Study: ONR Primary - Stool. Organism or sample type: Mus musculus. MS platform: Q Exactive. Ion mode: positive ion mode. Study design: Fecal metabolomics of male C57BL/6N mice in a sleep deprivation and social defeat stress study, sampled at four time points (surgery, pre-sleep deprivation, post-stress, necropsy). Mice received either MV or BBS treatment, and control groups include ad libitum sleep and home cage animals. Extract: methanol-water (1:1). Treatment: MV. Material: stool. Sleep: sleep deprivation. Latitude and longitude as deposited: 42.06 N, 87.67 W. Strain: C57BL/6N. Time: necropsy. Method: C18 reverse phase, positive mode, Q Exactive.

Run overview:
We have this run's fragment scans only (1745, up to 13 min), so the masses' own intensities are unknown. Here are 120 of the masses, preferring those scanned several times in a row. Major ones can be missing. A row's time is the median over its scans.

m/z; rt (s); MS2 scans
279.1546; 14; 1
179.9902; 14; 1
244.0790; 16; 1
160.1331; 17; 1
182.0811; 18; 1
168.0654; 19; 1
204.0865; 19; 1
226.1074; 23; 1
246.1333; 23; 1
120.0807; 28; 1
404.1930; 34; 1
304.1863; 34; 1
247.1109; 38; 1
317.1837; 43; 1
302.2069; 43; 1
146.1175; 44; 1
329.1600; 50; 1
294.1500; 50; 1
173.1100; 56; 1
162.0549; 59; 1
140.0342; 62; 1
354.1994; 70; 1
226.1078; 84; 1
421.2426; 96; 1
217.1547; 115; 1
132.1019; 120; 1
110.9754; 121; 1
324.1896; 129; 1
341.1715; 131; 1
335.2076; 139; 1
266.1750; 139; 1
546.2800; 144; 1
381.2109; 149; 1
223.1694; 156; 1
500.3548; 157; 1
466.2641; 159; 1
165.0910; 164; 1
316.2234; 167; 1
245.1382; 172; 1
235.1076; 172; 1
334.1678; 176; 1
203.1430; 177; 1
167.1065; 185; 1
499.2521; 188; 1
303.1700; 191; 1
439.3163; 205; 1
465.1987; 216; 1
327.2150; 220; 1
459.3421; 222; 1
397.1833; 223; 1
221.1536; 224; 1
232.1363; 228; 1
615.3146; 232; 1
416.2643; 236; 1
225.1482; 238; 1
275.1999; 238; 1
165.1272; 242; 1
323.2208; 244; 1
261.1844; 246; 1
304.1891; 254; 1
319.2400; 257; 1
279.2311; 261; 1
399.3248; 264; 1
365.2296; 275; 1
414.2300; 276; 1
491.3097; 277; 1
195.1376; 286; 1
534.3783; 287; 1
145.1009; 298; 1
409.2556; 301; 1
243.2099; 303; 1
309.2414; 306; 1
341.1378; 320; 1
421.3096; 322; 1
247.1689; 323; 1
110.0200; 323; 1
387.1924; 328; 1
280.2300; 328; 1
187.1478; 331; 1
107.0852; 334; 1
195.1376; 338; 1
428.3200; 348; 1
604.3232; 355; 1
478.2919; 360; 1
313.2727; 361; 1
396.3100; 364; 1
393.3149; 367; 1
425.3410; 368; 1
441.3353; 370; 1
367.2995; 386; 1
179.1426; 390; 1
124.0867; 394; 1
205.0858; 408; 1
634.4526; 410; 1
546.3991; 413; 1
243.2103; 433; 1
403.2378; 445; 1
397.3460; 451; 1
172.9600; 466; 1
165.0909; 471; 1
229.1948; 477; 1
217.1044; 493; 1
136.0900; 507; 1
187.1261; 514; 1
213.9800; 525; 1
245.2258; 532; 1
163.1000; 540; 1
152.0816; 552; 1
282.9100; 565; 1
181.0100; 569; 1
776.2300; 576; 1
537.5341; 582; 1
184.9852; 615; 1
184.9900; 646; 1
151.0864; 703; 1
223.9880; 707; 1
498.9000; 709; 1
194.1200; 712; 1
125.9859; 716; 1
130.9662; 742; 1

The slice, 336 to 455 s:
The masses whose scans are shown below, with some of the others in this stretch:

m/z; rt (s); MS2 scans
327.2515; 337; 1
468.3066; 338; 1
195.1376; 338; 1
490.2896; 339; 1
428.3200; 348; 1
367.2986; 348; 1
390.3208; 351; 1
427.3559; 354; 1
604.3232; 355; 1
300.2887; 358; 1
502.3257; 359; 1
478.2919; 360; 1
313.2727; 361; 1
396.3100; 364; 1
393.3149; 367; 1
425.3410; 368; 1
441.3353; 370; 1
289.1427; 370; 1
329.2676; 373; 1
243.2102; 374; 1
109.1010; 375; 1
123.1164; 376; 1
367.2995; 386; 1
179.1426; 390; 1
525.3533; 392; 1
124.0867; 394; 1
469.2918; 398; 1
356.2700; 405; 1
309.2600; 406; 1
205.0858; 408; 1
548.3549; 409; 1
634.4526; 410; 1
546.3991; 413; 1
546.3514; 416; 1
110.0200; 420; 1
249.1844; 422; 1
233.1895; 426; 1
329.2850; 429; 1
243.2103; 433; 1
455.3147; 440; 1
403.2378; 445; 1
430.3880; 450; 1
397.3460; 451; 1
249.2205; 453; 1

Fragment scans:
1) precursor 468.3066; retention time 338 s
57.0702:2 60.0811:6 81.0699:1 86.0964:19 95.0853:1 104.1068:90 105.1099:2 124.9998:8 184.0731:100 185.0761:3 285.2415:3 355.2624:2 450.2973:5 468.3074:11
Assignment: Lipid: LPC 14:0 (C22H46NO7P, [M+H]+).
Peaks: 60.0811 C3H10N+; 86.0964 C5H12N+; 104.1068 C5H14NO+; 124.9998 C2H6O4P+; 184.0731 C5H15NO4P+; 450.2973 C22H45NO6P+ (H2O lost); 468.3074 precursor

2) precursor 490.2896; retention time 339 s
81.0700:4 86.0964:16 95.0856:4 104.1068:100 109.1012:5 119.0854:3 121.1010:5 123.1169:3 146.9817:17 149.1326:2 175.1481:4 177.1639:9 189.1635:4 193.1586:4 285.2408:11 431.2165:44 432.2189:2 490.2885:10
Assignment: Comes out with scan 1, and together they fit one molecule, C22H46NO7P, as [M+H]+ there and [M+Na]+ here. Tentative: LPC 14:0 (C22H46NO7P, [M+Na]+). Compound class: lysophosphatidylcholine.
Peaks: 86.0964 C5H12N+; 104.1068 C5H14NO+; 146.9817 C2H5NaO4P+; 285.2408 C17H33O3+; 431.2165 C19H37NaO7P+ (C3H9N lost); 490.2885 precursor

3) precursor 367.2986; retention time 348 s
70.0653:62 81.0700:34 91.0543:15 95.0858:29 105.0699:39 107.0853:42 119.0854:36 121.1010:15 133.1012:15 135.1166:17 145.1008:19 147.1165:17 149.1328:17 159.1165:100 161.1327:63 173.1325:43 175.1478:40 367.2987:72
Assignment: Small ions: 173.1325 C13H17+, 161.1327 C12H17+, 159.1165 C12H15+, 149.1328 C11H17+, 147.1165 C11H15+, 145.1008 C11H13+, 135.1166 C10H15+, 133.1012 C10H13+, 121.1010 C9H13+, 119.0854 C9H11+, 107.0853 C8H11+, 105.0699 C8H9+, 95.0858 C7H11+, 91.0543 C7H7+, 81.0700 C6H9+, 70.0653 C4H8N+. Often a marker: 70.0653 (proline immonium); isomers are possible.

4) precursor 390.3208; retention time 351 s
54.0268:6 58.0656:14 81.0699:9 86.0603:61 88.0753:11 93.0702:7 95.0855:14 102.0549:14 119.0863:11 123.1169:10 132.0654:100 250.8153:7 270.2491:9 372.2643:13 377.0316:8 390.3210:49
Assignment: Tentative composition C21H44NO5+. Estimated probability 0.55.
Ranked candidates for C21H43NO5 [M+H]+: 0.08 2-amino-2-(hydroxymethyl)icos-6-ene-1,3,4,14-tetrol, CCCCCCC(O)CCCCCCC=CCC(O)C(O)C(N)(CO)CO; 0.04 5-amino-1,4,6,7-tetrahydroxyhenicosan-3-one, CCCCCCCCCCCCCCC(O)C(O)C(N)C(O)C(=O)CCO; 0.88 something else
Peaks: 58.0656 C3H8N+; 81.0699 C6H9+; 86.0603 C4H8NO+; 88.0753 C4H10NO+; 93.0702 C7H9+; 95.0855 C7H11+; 102.0549 C4H8NO2+; 119.0863 C9H11+; 123.1169 C9H15+; 132.0654 C5H10NO3+; 390.3210 precursor

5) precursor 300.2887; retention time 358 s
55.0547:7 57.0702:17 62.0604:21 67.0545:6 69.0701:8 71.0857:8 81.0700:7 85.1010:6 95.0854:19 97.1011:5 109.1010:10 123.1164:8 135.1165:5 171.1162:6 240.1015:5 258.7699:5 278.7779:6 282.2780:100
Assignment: Likely formula C18H37NO2 ([M+H]+, ion C18H38NO2+). Estimated probability 0.89.
Peaks: 55.0547 C4H7+; 57.0702 C4H9+; 62.0604 C2H8NO+; 67.0545 C5H7+; 69.0701 C5H9+; 71.0857 C5H11+; 81.0700 C6H9+; 85.1010 C6H13+; 95.0854 C7H11+; 97.1011 C7H13+; 109.1010 C8H13+; 123.1164 C9H15+; 135.1165 C10H15+; 282.2780 C18H36NO+ (H2O lost)

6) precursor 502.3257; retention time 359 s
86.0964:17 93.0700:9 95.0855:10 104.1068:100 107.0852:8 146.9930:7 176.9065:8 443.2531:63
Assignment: Likely formula C24H50NO6P ([M+Na]+, ion C24H50NNaO6P+). Estimated probability 0.97. Likely class: Glycerophospholipids.
Peaks: 86.0964 C5H12N+; 93.0700 C7H9+; 95.0855 C7H11+; 104.1068 C5H14NO+; 107.0852 C8H11+; 443.2531 C21H41NaO6P+ (C3H9N lost)

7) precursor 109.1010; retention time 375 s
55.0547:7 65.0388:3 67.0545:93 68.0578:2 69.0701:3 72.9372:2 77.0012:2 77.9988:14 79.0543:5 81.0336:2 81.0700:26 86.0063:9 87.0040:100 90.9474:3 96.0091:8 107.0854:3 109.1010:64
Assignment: Ion formula C8H13+; adduct and structure open. Estimated probability 1.00.
Peaks: 55.0547 C4H7+ (C4H6 lost); 67.0545 C5H7+ (C3H6 lost); 79.0543 C6H7+ (C2H6 lost); 81.0700 C6H9+ (C2H4 lost); 109.1010 precursor

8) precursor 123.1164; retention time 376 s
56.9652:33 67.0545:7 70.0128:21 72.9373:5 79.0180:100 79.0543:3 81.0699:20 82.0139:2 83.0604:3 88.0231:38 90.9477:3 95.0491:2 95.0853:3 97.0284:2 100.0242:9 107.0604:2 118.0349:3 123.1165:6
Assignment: Tentative composition C9H15+. Some main peaks are unassigned, so the spectrum may be mixed.

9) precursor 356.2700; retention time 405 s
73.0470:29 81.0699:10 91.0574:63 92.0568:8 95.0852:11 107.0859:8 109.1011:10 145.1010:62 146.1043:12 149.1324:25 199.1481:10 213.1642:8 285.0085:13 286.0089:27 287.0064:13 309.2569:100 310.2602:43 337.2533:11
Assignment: Small ions: 149.1324 C11H17+, 145.1010 C11H13+, 109.1011 C8H13+, 107.0859 C8H11+, 95.0852 C7H11+, 81.0699 C6H9+.

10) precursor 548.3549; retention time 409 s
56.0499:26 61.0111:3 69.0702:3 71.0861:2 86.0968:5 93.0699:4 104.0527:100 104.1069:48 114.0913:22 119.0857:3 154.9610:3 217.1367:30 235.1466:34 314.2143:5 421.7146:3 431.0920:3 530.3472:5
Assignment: Small ions: 114.0913 C6H12NO+, 104.1069 C5H14NO+, 56.0499 C3H6N+. Often a marker: 104.1069 (choline); isomers are possible.

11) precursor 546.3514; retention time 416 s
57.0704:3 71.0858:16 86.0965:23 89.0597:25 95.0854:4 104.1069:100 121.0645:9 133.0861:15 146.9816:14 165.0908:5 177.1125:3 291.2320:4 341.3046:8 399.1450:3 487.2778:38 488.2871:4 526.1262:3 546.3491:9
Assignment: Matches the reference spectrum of LPC 18:0: C26H54NO7P, ion [M+Na]+. Belongs to lysophosphatidylcholine.
Peaks: 86.0965 C5H12N+; 104.1069 C5H14NO+; 121.0645 C8H9O+; 146.9816 C2H5NaO4P+; 291.2320 C19H31O2+; 341.3046 C21H41O3+; 487.2778 C23H45NaO7P+ (C3H9N lost); 546.3491 precursor

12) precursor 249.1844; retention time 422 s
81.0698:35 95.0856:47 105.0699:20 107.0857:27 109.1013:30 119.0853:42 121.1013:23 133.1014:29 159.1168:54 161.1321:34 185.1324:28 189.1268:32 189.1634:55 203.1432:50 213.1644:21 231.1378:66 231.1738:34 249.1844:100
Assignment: Ion formula C16H25O2+; adduct and structure open. Estimated probability 1.00.
Peaks: 81.0698 C6H9+; 95.0856 C7H11+; 105.0699 C8H9+; 107.0857 C8H11+; 109.1013 C8H13+; 119.0853 C9H11+; 121.1013 C9H13+; 133.1014 C10H13+; 159.1168 C12H15+ (C4H10O2 lost); 161.1321 C12H17+ (C4H8O2 lost); 185.1324 C14H17+; 189.1268 C13H17O+ (C3H8O lost); 189.1634 C14H21+ (C2H4O2 lost); 203.1432 C14H19O+ (C2H6O lost); 213.1644 C16H21+ (2 H2O lost); 231.1738 C16H23O+ (H2O lost); 249.1844 precursor

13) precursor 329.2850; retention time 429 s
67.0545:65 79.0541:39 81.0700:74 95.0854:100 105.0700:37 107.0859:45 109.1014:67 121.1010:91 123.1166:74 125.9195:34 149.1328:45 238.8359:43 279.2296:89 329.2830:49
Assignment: Tentative composition C23H37O+. Estimated probability 0.60.
Peaks: 67.0545 C5H7+; 79.0541 C6H7+; 81.0700 C6H9+; 95.0854 C7H11+; 105.0700 C8H9+; 107.0859 C8H11+; 109.1014 C8H13+; 121.1010 C9H13+; 123.1166 C9H15+; 149.1328 C11H17+; 329.2830 precursor

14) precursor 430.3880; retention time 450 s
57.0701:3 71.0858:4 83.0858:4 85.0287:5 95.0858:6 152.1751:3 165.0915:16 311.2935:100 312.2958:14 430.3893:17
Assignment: Ion formula C25H52NO4+; adduct and structure open. This scan alone may not settle the call. Estimated probability 0.96.
Peaks: 71.0858 C5H11+; 85.0287 C4H5O2+; 95.0858 C7H11+; 165.0915 C10H13O2+; 311.2935 C20H39O2+; 430.3893 precursor

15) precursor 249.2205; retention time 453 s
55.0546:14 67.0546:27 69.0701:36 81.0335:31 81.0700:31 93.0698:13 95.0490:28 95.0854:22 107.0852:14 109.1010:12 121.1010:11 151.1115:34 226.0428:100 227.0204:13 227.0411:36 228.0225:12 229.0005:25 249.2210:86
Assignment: Ion formula C17H29O+; adduct and structure open. Estimated probability 1.00.
Peaks: 55.0546 C4H7+; 67.0546 C5H7+; 69.0701 C5H9+; 81.0335 C5H5O+; 81.0700 C6H9+; 93.0698 C7H9+; 95.0490 C6H7O+; 95.0854 C7H11+; 107.0852 C8H11+; 109.1010 C8H13+; 121.1010 C9H13+; 151.1115 C10H15O+ (C7H14 lost); 249.2210 precursor

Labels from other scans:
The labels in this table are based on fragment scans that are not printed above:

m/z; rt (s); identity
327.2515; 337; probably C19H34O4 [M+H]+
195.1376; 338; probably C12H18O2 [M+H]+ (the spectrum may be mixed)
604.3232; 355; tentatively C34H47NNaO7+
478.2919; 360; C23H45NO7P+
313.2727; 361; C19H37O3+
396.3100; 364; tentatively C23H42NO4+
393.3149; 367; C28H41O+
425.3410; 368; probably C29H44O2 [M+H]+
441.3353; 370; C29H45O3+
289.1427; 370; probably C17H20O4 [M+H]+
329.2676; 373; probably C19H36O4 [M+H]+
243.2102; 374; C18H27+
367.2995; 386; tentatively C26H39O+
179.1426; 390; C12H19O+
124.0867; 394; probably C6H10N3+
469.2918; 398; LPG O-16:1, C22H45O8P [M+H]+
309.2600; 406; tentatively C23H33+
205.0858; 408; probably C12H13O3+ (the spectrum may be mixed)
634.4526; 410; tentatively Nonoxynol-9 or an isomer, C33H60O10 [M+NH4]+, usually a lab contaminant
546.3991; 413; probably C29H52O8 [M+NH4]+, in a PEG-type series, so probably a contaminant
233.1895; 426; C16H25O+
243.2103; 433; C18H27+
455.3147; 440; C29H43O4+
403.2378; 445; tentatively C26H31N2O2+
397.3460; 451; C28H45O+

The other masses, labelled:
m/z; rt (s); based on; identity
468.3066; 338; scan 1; LPC 14:0, C22H46NO7P [M+H]+
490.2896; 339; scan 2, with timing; probably [M+Na]+ of the molecule that gives 468.3066 (LPC 14:0)
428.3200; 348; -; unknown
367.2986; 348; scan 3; unknown
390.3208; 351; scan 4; tentatively C21H44NO5+
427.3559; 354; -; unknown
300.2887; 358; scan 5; probably C18H37NO2 [M+H]+
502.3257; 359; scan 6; probably C24H50NO6P [M+Na]+
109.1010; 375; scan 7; C8H13+
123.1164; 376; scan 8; tentatively C9H15+ (the spectrum may be mixed)
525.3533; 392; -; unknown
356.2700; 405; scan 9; unknown
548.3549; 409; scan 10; unknown
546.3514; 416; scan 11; putatively LPC 18:0, C26H54NO7P [M+Na]+
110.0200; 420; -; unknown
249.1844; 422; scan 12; C16H25O2+
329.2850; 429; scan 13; tentatively C23H37O+
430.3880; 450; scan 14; probably C25H52NO4+
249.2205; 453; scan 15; C17H29O+

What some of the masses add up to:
- At 338 s, 2 masses probably come from one molecule, LPC 14:0 (C22H46NO7P): 468.3066 [M+H]+ and 490.2896 [M+Na]+.